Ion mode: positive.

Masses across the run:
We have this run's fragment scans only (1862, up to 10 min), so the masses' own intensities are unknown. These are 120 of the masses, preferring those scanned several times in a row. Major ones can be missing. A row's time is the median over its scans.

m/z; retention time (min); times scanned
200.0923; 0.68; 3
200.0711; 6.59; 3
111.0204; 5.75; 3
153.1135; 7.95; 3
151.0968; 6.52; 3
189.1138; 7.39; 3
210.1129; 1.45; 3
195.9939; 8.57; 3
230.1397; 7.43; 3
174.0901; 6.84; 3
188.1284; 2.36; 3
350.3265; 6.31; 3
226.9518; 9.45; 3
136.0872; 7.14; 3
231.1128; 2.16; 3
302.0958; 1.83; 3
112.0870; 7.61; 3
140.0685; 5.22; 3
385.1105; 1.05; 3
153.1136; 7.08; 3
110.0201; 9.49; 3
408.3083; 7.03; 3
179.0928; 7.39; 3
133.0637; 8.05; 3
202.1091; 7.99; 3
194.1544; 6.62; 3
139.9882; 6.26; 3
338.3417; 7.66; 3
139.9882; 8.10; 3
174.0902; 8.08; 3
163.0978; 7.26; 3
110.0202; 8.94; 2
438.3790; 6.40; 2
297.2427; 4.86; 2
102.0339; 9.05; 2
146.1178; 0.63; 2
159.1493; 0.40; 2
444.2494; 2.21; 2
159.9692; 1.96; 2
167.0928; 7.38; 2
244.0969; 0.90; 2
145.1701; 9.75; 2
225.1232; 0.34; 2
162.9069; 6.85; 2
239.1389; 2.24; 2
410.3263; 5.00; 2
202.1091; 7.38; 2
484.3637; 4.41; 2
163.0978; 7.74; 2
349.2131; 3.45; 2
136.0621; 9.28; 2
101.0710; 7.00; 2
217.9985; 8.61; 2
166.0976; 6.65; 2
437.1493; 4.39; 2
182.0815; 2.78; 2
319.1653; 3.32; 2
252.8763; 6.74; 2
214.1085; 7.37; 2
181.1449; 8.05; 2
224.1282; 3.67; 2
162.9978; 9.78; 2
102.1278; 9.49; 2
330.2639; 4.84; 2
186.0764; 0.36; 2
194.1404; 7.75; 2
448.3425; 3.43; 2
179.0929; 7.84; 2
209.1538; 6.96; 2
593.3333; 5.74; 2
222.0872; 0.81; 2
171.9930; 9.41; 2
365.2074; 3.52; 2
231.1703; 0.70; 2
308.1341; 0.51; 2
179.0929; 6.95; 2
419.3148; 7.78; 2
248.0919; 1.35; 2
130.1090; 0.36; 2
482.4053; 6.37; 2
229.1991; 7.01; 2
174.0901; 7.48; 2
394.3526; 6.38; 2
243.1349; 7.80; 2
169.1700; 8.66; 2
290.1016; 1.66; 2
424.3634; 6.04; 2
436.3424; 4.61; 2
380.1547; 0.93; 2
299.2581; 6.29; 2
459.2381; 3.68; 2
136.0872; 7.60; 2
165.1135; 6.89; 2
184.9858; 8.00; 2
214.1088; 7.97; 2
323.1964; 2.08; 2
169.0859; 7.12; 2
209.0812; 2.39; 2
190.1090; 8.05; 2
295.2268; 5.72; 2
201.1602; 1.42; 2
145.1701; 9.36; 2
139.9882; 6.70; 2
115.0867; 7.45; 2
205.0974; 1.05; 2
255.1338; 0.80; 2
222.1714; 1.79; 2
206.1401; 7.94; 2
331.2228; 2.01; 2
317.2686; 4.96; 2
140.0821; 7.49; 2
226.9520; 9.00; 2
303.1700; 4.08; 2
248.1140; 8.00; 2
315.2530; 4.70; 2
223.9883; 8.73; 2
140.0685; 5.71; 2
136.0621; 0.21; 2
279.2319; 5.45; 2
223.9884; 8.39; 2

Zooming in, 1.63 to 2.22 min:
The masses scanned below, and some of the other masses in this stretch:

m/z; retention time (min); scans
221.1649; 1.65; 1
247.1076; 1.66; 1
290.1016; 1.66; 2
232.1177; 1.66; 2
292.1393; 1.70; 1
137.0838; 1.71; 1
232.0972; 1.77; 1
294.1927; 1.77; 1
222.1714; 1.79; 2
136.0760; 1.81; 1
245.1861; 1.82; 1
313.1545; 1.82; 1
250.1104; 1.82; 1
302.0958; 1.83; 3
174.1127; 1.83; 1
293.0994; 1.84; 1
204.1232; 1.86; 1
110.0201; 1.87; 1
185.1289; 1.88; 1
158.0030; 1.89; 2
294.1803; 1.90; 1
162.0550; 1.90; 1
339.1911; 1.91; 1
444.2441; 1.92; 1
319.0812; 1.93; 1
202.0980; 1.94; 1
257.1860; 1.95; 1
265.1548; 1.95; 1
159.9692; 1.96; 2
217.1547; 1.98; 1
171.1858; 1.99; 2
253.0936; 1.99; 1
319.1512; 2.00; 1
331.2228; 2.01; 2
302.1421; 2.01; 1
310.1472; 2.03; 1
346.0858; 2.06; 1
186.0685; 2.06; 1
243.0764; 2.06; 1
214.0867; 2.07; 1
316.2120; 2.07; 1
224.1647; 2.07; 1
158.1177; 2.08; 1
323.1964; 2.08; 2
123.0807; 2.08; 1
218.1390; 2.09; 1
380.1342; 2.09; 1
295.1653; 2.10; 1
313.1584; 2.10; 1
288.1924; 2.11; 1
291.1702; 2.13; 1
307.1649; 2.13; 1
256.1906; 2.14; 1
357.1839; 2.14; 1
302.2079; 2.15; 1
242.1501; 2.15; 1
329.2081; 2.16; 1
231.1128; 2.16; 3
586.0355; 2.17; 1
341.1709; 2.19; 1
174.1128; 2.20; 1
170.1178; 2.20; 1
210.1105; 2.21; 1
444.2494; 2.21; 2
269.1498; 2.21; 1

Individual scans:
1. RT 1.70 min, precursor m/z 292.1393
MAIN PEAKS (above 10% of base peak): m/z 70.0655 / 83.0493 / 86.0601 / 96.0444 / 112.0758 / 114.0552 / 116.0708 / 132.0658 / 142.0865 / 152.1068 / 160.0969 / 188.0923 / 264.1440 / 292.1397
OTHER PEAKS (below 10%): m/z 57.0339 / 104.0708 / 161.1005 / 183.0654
C12H22NO7+; most likely C12H21NO7 as [M+H]+. No structure assigned.
Peaks:
  57.0339 C3H5O+
  70.0655 C4H8N+
  83.0493 C5H7O+
  86.0601 C4H8NO+
  96.0444 C5H6NO+
  104.0708 C4H10NO2+
  112.0758 C6H10NO+
  114.0552 C5H8NO2+
  116.0708 C5H10NO2+
  132.0658 C5H10NO3+
  142.0865 C7H12NO2+
  152.1068 C9H14NO+
  160.0969 C7H14NO3+
  183.0654 C9H11O4+
  188.0923 C8H14NO4+
  264.1440 C11H22NO6+
  292.1397 C12H22NO7+ (precursor)

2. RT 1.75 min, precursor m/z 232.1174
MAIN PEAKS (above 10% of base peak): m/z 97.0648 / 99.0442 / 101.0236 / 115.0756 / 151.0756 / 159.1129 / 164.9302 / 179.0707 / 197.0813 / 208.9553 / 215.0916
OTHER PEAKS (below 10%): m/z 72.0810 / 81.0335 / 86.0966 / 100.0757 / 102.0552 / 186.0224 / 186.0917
C10H18NO5+; most likely C10H14O5 as [M+NH4]+. No structure assigned.
Peaks:
  81.0335 C5H5O+
  97.0648 C6H9O+
  99.0442 C5H7O2+
  101.0236 C4H5O3+
  115.0756 C6H11O2+
  151.0756 C9H11O2+
  179.0707 C10H11O3+
  197.0813 C10H13O4+
  215.0916 C10H15O5+
Ranked candidates for C10H14O5 [M+NH4]+:
  5-(2-methyl-5-oxooxolan-2-yl)-4-oxopentanoic acid, CC1(CC(=O)CCC(=O)O)CCC(=O)O1 0.21
  O=C1CCC(=O)OC2(O)CCCCC2O1 0.12
  CC1OC(=O)CCC(=O)CC(O)C2OC12 0.05
  CC(=O)CCC(=O)CC(=O)CCC(=O)O (in silico) 0.04
  CC12CCCC(CCC(=O)O)(O1)C(=O)O2 0.03
  not listed 0.55

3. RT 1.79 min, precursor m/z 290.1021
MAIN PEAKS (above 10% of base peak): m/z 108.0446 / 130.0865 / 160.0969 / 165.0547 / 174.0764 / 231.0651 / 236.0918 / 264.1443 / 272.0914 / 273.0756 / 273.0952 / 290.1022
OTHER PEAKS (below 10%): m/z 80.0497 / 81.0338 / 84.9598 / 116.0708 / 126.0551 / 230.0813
Tentative composition C15H16NO5+.
Peaks:
  80.0497 C5H6N+
  81.0338 C5H5O+
  108.0446 C6H6NO+
  116.0708 C5H10NO2+
  126.0551 C6H8NO2+
  165.0547 C9H9O3+
  174.0764 C7H12NO4+
  230.0813 C13H12NO3+
  231.0651 C13H11O4+
  236.0918 C12H14NO4+
  272.0914 C15H14NO4+
  273.0756 C15H13O5+
  290.1022 C15H16NO5+ (precursor)

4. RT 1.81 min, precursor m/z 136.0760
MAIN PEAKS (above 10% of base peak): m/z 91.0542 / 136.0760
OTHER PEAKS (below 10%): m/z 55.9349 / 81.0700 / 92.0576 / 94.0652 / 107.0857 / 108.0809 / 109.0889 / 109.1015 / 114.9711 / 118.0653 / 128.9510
The ion is C8H10NO+. Likely class: Benzene and substituted derivatives.
Peaks:
  91.0542 C7H7+
  118.0653 C8H8N+
  136.0760 C8H10NO+ (precursor)

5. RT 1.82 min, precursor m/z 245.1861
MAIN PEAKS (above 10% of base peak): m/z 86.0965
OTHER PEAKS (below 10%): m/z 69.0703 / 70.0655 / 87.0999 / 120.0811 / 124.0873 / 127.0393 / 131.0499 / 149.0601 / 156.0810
C12H25N2O3+; most likely C12H24N2O3 as [M+H]+. No structure assigned. Likely class: Carboxylic acids and derivatives.
Peaks:
  69.0703 C5H9+
  70.0655 C4H8N+
  86.0965 C5H12N+
  120.0811 C8H10N+

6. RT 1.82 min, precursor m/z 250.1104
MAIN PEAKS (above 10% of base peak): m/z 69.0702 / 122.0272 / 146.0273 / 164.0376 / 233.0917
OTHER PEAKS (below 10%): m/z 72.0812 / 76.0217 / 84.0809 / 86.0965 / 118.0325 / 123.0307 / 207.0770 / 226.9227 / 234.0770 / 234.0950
C10H20NO4S+; most likely C10H19NO4S as [M+H]+. No structure assigned. Likely class: Carboxylic acids and derivatives.
Peaks:
  69.0702 C5H9+
  72.0812 C4H10N+
  76.0217 C2H6NS+
  118.0325 C4H8NOS+
  122.0272 C3H8NO2S+
  146.0273 C5H8NO2S+
  164.0376 C5H10NO3S+
Ranked candidates for C10H19NO4S [M+H]+:
  N-acetylfelinine*, CC(=O)NC(CSC(C)(C)CCO)C(=O)O 0.17
  CC(=O)NC(CSCCC(C)(C)O)C(=O)O 0.04
  not listed 0.79

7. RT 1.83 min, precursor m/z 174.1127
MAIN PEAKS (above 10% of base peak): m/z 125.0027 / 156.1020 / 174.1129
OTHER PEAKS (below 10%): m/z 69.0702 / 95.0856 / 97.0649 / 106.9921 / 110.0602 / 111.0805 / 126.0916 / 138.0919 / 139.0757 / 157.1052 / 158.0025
C8H16NO3+; most likely C8H15NO3 as [M+H]+. No structure assigned.
Peaks:
  69.0702 C5H9+
  95.0856 C7H11+
  97.0649 C6H9O+
  138.0919 C8H12NO+
  139.0757 C8H11O2+
  156.1020 C8H14NO2+
  174.1129 C8H16NO3+ (precursor)
Ranked candidates for C8H15NO3 [M+H]+:
  8-amino-3-oxooctanoic acid, NCCCCCC(=O)CC(=O)O 0.10
  not listed 0.90

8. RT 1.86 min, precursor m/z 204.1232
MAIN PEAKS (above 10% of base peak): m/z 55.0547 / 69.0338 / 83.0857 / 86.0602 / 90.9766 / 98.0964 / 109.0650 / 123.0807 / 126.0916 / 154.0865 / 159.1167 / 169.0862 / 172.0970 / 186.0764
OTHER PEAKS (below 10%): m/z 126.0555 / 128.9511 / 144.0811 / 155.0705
The ion is C9H18NO4+.
Peaks:
  55.0547 C4H7+
  69.0338 C4H5O+
  83.0857 C6H11+
  86.0602 C4H8NO+
  98.0964 C6H12N+
  109.0650 C7H9O+
  123.0807 C8H11O+
  126.0555 C6H8NO2+
  126.0916 C7H12NO+
  154.0865 C8H12NO2+
  155.0705 C8H11O3+
  169.0862 C9H13O3+
  172.0970 C8H14NO3+

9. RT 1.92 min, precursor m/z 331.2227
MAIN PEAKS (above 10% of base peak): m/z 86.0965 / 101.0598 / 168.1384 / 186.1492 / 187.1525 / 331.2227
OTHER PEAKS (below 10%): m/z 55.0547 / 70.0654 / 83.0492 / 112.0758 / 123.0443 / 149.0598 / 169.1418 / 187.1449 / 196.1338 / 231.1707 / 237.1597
C16H31N2O5+; most likely C16H30N2O5 as [M+H]+. No structure assigned. Likely class: Carboxylic acids and derivatives.
Peaks:
  55.0547 C4H7+
  86.0965 C5H12N+
  101.0598 C5H9O2+
  112.0758 C6H10NO+
  123.0443 C7H7O2+
  149.0598 C9H9O2+
  168.1384 C10H18NO+
  186.1492 C10H20NO2+
  196.1338 C11H18NO2+
  331.2227 C16H31N2O5+ (precursor)

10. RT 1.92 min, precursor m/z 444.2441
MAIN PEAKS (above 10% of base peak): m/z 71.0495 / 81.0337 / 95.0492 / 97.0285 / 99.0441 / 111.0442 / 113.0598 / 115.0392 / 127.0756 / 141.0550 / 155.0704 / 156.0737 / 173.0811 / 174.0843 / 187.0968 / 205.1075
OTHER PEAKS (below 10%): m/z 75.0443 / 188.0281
C18H38NO11+; most likely C18H34O11 as [M+NH4]+. No structure assigned. Likely class: Organooxygen compounds.
Peaks:
  71.0495 C4H7O+
  75.0443 C3H7O2+
  81.0337 C5H5O+
  95.0492 C6H7O+
  97.0285 C5H5O2+
  99.0441 C5H7O2+
  111.0442 C6H7O2+
  113.0598 C6H9O2+
  115.0392 C5H7O3+
  127.0756 C7H11O2+
  141.0550 C7H9O3+
  155.0704 C8H11O3+
  173.0811 C8H13O4+
  187.0968 C9H15O4+
  205.1075 C9H17O5+
Ranked candidates for C18H34O11 [M+NH4]+:
  COCC1OC(OC2C(COC)OC(O)C(OC)C2OC)C(OC)C(OC)C1O 0.27
  COCC1OC(OC2C(CO)OC(O)C(OC)C2OC)C(OC)C(OC)C1OC 0.06
  not listed 0.67

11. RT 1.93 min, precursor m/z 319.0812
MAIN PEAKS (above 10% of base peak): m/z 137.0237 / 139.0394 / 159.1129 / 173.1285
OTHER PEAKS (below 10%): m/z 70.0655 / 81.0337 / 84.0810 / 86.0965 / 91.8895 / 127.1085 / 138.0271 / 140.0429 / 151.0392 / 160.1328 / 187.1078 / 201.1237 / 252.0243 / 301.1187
Tentative composition C16H15O7+.
Peaks:
  81.0337 C5H5O+
  137.0237 C7H5O3+
  139.0394 C7H7O3+
  151.0392 C8H7O3+
Ranked candidates for C16H14O7 [M+H]+:
  COc1c(O)cc(C2Oc3cc(O)ccc3C(=O)C2O)cc1O 0.13
  not listed 0.87

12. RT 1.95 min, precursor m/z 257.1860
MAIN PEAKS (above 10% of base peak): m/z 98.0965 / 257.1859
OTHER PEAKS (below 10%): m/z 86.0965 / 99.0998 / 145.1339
C13H25N2O3+; most likely C13H24N2O3 as [M+H]+. No structure assigned. Likely class: Carboxylic acids and derivatives.
Peaks:
  86.0965 C5H12N+
  98.0965 C6H12N+
  145.1339 C7H17N2O+
  257.1859 C13H25N2O3+ (precursor)

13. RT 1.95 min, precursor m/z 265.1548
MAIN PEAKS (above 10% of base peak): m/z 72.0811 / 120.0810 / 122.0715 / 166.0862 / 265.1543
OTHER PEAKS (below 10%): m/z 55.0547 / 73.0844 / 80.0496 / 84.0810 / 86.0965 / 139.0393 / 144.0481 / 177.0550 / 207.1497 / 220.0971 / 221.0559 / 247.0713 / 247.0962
Level 3: C14H20N2O3 | [M+H]+ | Valylphenylalanine or isomer | CC(C)C(N)C(=O)NC(Cc1ccccc1)C(=O)O. Compound class: Carboxylic acids and derivatives.
Peaks:
  55.0547 C4H7+
  72.0811 C4H10N+
  84.0810 C5H10N+
  86.0965 C5H12N+
  120.0810 C8H10N+
  166.0862 C9H12NO2+
  265.1543 C14H21N2O3+ (precursor)

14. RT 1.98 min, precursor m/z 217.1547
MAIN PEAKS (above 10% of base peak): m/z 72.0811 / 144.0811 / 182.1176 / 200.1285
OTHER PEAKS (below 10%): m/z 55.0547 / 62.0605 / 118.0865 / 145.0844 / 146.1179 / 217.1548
C10H21N2O3+; most likely C10H20N2O3 as [M+H]+. No structure assigned. Likely class: Carboxylic acids and derivatives.
Peaks:
  55.0547 C4H7+
  72.0811 C4H10N+
  118.0865 C5H12NO2+
  146.1179 C7H16NO2+
  182.1176 C10H16NO2+
  200.1285 C10H18NO3+
  217.1548 C10H21N2O3+ (precursor)

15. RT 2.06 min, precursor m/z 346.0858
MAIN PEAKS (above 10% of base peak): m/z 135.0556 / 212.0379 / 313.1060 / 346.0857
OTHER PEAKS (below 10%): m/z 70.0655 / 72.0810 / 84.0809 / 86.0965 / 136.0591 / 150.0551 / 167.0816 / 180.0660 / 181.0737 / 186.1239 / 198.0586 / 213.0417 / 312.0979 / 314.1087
C16H16N3O4S+; most likely C16H15N3O4S as [M+H]+. No structure assigned. Likely class: Benzimidazoles.
Peaks:
  70.0655 C4H8N+
  72.0810 C4H10N+
  135.0556 C7H7N2O+
  150.0551 C8H8NO2+
  167.0816 C8H11N2O2+
  180.0660 C9H10NO3+
  198.0586 C9H12NO2S+
  212.0379 C9H10NO3S+
  312.0979 C16H14N3O4+
  313.1060 C16H15N3O4+•
  346.0857 C16H16N3O4S+ (precursor)
Ranked candidates for C16H15N3O4S [M+H]+:
  COc1c(C(=O)O)cnc(CSc2nc3ccc(O)cc3[nH]2)c1C (in silico) 0.19
  not listed 0.81

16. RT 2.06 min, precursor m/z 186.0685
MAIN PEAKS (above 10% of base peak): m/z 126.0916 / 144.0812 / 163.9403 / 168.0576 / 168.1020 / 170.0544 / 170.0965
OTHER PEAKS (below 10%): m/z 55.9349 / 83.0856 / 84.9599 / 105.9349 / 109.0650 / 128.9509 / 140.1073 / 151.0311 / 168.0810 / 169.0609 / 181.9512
Tentative composition C9H13ClNO+. The call may need more than this one scan.
Peaks:
  83.0856 C6H11+
  109.0650 C7H9O+
  126.0916 C7H12NO+
  151.0311 C9H8Cl+
  168.0576 C9H11ClN+

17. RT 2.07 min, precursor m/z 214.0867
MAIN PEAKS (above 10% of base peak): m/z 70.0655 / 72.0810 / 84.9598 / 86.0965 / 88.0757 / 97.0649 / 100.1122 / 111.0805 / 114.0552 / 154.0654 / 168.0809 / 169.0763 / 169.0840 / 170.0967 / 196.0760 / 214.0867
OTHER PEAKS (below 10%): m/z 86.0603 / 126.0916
Tentative composition C13H12NO2+.
Peaks:
  114.0552 C5H8NO2+
  154.0654 C11H8N+
  168.0809 C12H10N+
  170.0967 C12H12N+
  196.0760 C13H10NO+
  214.0867 C13H12NO2+ (precursor)

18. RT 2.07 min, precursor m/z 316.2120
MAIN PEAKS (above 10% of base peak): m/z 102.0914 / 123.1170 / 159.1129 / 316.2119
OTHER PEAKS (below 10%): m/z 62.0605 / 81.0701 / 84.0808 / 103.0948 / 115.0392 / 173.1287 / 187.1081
C16H30NO5+; most likely C16H29NO5 as [M+H]+. No structure assigned. Likely class: Fatty Acyls.
Peaks:
  62.0605 C2H8NO+
  81.0701 C6H9+
  84.0808 C5H10N+
  102.0914 C5H12NO+
  123.1170 C9H15+
  316.2119 C16H30NO5+ (precursor)
Ranked candidates for C16H29NO5 [M+H]+:
  COC(=O)CCC(=O)OCCN1C(C)(C)CC(O)CC1(C)C 0.11
  CC1(C)CC(OC(=O)CCCC(=O)O)CC(C)(C)N1CCO (in silico) 0.03
  COC(=O)CCC(=O)OC1CC(C)(C)N(CCO)C(C)(C)C1 (in silico) 0.03
  not listed 0.83

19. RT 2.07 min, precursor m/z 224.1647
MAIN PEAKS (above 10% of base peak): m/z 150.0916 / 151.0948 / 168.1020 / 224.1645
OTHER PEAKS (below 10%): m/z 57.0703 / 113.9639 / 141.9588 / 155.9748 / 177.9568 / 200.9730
Tentatively 4-[2-(tert-butylamino)-1-hydroxyethyl]-2-methylphenol, Cc1cc(C(O)CNC(C)(C)C)ccc1O or a related isomer (C13H21NO2, [M+H]+).
Peaks:
  150.0916 C9H12NO+
  168.1020 C9H14NO2+
  224.1645 C13H22NO2+ (precursor)
Ranked candidates for C13H21NO2 [M+H]+:
  4-[2-(tert-butylamino)-1-hydroxyethyl]-2-methylphenol, Cc1cc(C(O)CNC(C)(C)C)ccc1O 0.44
  not listed 0.56

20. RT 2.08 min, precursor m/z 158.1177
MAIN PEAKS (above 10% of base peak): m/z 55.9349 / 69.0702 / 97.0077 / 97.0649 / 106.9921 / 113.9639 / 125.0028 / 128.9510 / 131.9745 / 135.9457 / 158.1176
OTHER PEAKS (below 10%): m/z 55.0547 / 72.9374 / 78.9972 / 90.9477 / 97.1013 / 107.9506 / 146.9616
C8H16NO2+; most likely C8H15NO2 as [M+H]+. No structure assigned. Much of the strong signal is not assigned to this ion.

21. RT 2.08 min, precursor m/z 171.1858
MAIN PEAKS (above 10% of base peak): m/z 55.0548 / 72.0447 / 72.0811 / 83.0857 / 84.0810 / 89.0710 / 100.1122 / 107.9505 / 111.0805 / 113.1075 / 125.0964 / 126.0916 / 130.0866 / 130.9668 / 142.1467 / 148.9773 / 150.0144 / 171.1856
C10H23N2+; most likely C10H22N2 as [M+H]+. No structure assigned. Much of the strong signal is not assigned to this ion.

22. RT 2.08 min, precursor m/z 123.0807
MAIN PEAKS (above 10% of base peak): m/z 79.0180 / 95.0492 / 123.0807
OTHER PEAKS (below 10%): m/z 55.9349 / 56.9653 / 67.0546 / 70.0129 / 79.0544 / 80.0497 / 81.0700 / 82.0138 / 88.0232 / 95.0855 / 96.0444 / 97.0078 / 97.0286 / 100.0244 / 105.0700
C8H11O+; most likely C8H10O as [M+H]+. No structure assigned.
Peaks:
  67.0546 C5H7+
  79.0180 C5H3O+
  79.0544 C6H7+
  81.0700 C6H9+
  95.0492 C6H7O+
  95.0855 C7H11+
  105.0700 C8H9+
  123.0807 C8H11O+ (precursor)

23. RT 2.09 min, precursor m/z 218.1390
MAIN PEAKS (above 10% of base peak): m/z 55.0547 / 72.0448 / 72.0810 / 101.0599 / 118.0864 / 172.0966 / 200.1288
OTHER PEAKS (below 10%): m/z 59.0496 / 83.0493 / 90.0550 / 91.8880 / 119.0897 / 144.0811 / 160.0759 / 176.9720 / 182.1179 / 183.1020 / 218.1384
The ion is C10H20NO4+.
Peaks:
  55.0547 C4H7+
  59.0496 C3H7O+
  72.0448 C3H6NO+
  72.0810 C4H10N+
  83.0493 C5H7O+
  90.0550 C3H8NO2+
  101.0599 C5H9O2+
  118.0864 C5H12NO2+
  172.0966 C8H14NO3+
  182.1179 C10H16NO2+
  183.1020 C10H15O3+
  200.1288 C10H18NO3+
  218.1384 C10H20NO4+ (precursor)

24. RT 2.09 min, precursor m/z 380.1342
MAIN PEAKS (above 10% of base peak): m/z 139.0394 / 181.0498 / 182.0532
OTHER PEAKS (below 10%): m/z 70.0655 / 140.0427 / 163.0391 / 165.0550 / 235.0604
C18H22NO8+; most likely C18H18O8 as [M+NH4]+. No structure assigned.
Peaks:
  139.0394 C7H7O3+
  163.0391 C9H7O3+
  165.0550 C9H9O3+
  181.0498 C9H9O4+
  235.0604 C12H11O5+

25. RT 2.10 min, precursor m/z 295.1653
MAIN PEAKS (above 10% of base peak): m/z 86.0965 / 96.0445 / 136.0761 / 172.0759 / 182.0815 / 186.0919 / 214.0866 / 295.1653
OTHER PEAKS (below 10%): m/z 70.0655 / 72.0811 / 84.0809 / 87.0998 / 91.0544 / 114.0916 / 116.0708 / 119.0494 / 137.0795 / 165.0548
Likely H-Leu-Tyr-OH, CC(C)CC(N)C(=O)NC(Cc1ccc(O)cc1)C(=O)O or a close isomer (C15H22N2O4, [M+H]+). Likely class: Carboxylic acids and derivatives.
Peaks:
  70.0655 C4H8N+
  72.0811 C4H10N+
  84.0809 C5H10N+
  86.0965 C5H12N+
  96.0445 C5H6NO+
  116.0708 C5H10NO2+
  119.0494 C8H7O+
  136.0761 C8H10NO+
  165.0548 C9H9O3+
  182.0815 C9H12NO3+
  186.0919 C12H12NO+
  214.0866 C13H12NO2+
  295.1653 C15H23N2O4+ (precursor)
Ranked candidates for C15H22N2O4 [M+H]+:
  H-Leu-Tyr-OH, CC(C)CC(N)C(=O)NC(Cc1ccc(O)cc1)C(=O)O 0.28
  Ile-Tyr, CCC(C)C(N)C(=O)NC(Cc1ccc(O)cc1)C(=O)O 0.07
  not listed 0.65

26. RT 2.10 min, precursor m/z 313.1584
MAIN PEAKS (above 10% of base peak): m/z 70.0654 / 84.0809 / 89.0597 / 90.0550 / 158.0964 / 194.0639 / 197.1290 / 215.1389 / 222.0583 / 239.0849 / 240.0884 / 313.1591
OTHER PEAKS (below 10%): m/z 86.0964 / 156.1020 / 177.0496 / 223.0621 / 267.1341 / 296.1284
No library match. Candidate ion formulas, none certain: C15H25N2O3S+, score 0.40. By mass alone: 156.1020 C8H14NO2+, 90.0550 C3H8NO2+, 89.0597 C4H9O2+, 86.0964 C5H12N+, 84.0809 C5H10N+, 70.0654 C4H8N+.

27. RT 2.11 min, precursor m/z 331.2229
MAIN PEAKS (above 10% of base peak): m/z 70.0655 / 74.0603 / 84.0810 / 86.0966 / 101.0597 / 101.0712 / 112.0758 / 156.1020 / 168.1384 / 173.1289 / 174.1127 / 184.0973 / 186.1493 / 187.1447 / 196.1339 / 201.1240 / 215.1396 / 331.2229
C16H31N2O5+; most likely C16H30N2O5 as [M+H]+. No structure assigned. Likely class: Carboxylic acids and derivatives. This scan alone may not settle the call.
Peaks:
  70.0655 C4H8N+
  74.0603 C3H8NO+
  84.0810 C5H10N+
  86.0966 C5H12N+
  101.0597 C5H9O2+
  101.0712 C4H9N2O+
  112.0758 C6H10NO+
  156.1020 C8H14NO2+
  168.1384 C10H18NO+
  173.1289 C8H17N2O2+
  174.1127 C8H16NO3+
  184.0973 C9H14NO3+
  186.1493 C10H20NO2+
  187.1447 C9H19N2O2+
  196.1339 C11H18NO2+
  201.1240 C9H17N2O3+
  215.1396 C10H19N2O3+
  331.2229 C16H31N2O5+ (precursor)

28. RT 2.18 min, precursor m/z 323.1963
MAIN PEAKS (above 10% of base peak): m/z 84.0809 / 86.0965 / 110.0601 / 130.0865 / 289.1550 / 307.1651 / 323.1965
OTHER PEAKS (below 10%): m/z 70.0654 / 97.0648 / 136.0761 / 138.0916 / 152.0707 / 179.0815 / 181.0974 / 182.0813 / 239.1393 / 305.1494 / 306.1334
Tentative composition C17H27N2O4+. This ion alone may not settle the call.
Peaks:
  70.0654 C4H8N+
  84.0809 C5H10N+
  86.0965 C5H12N+
  97.0648 C6H9O+
  110.0601 C6H8NO+
  130.0865 C6H12NO2+
  136.0761 C8H10NO+
  138.0916 C8H12NO+
  152.0707 C8H10NO2+
  179.0815 C9H11N2O2+
  181.0974 C9H13N2O2+
  182.0813 C9H12NO3+
  239.1393 C12H19N2O3+
  289.1550 C16H21N2O3+
  307.1651 C16H23N2O4+
  323.1965 C17H27N2O4+ (precursor)

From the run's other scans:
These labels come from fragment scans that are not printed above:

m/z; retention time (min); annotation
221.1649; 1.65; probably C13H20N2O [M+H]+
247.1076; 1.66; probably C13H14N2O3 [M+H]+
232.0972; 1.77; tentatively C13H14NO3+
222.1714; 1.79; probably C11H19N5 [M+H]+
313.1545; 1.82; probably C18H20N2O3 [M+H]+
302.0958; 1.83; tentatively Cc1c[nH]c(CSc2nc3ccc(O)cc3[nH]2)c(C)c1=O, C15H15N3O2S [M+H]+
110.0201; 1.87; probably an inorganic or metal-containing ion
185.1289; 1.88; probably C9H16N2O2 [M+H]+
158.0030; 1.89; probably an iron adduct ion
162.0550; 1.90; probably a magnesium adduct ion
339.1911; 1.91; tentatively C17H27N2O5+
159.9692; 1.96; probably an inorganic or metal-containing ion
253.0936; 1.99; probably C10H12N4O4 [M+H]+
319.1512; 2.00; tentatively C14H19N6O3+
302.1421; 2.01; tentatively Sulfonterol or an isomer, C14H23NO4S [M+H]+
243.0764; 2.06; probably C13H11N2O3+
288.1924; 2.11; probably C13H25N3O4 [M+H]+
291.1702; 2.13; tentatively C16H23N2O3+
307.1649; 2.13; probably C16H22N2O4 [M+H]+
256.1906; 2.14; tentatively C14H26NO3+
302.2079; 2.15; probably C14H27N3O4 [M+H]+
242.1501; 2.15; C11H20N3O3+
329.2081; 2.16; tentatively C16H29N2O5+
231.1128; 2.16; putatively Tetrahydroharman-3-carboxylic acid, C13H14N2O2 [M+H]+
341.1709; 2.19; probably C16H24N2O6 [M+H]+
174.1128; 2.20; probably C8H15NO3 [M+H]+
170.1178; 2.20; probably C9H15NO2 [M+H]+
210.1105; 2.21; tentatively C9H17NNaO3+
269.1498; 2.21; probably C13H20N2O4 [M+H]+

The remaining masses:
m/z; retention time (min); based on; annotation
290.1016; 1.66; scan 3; tentatively C15H16NO5+
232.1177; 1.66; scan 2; probably C10H14O5 [M+NH4]+
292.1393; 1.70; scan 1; probably C12H21NO7 [M+H]+
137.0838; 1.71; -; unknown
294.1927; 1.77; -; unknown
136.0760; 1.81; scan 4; C8H10NO+
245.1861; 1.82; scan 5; probably C12H24N2O3 [M+H]+
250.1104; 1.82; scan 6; probably C10H19NO4S [M+H]+
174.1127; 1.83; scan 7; probably C8H15NO3 [M+H]+
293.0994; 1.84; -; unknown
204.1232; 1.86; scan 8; C9H18NO4+
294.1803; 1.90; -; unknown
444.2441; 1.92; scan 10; probably C18H34O11 [M+NH4]+
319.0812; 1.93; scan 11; tentatively C16H15O7+
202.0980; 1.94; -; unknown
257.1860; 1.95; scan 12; probably C13H24N2O3 [M+H]+
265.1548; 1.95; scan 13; tentatively Valylphenylalanine or an isomer, C14H20N2O3 [M+H]+
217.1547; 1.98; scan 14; probably C10H20N2O3 [M+H]+
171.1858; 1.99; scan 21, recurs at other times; probably C10H22N2 [M+H]+ (the spectrum may be mixed) (perhaps background, or a peak's tail)
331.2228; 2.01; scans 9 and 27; probably C16H30N2O5 [M+H]+
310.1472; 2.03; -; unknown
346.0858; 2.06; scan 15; probably C16H15N3O4S [M+H]+
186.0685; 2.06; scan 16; tentatively C9H13ClNO+
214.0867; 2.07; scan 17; tentatively C13H12NO2+
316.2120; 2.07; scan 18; probably C16H29NO5 [M+H]+
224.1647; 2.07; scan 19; tentatively 4-[2-(tert-butylamino)-1-hydroxyethyl]-2-methylphenol or an isomer, C13H21NO2 [M+H]+
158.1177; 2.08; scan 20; probably C8H15NO2 [M+H]+ (the spectrum may be mixed)
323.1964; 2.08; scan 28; tentatively C17H27N2O4+
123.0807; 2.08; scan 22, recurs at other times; probably C8H10O [M+H]+ (perhaps background, or a peak's tail)
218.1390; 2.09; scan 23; C10H20NO4+
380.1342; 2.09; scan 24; probably C18H18O8 [M+NH4]+
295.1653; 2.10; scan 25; likely H-Leu-Tyr-OH or an isomer, C15H22N2O4 [M+H]+
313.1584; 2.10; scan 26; unknown
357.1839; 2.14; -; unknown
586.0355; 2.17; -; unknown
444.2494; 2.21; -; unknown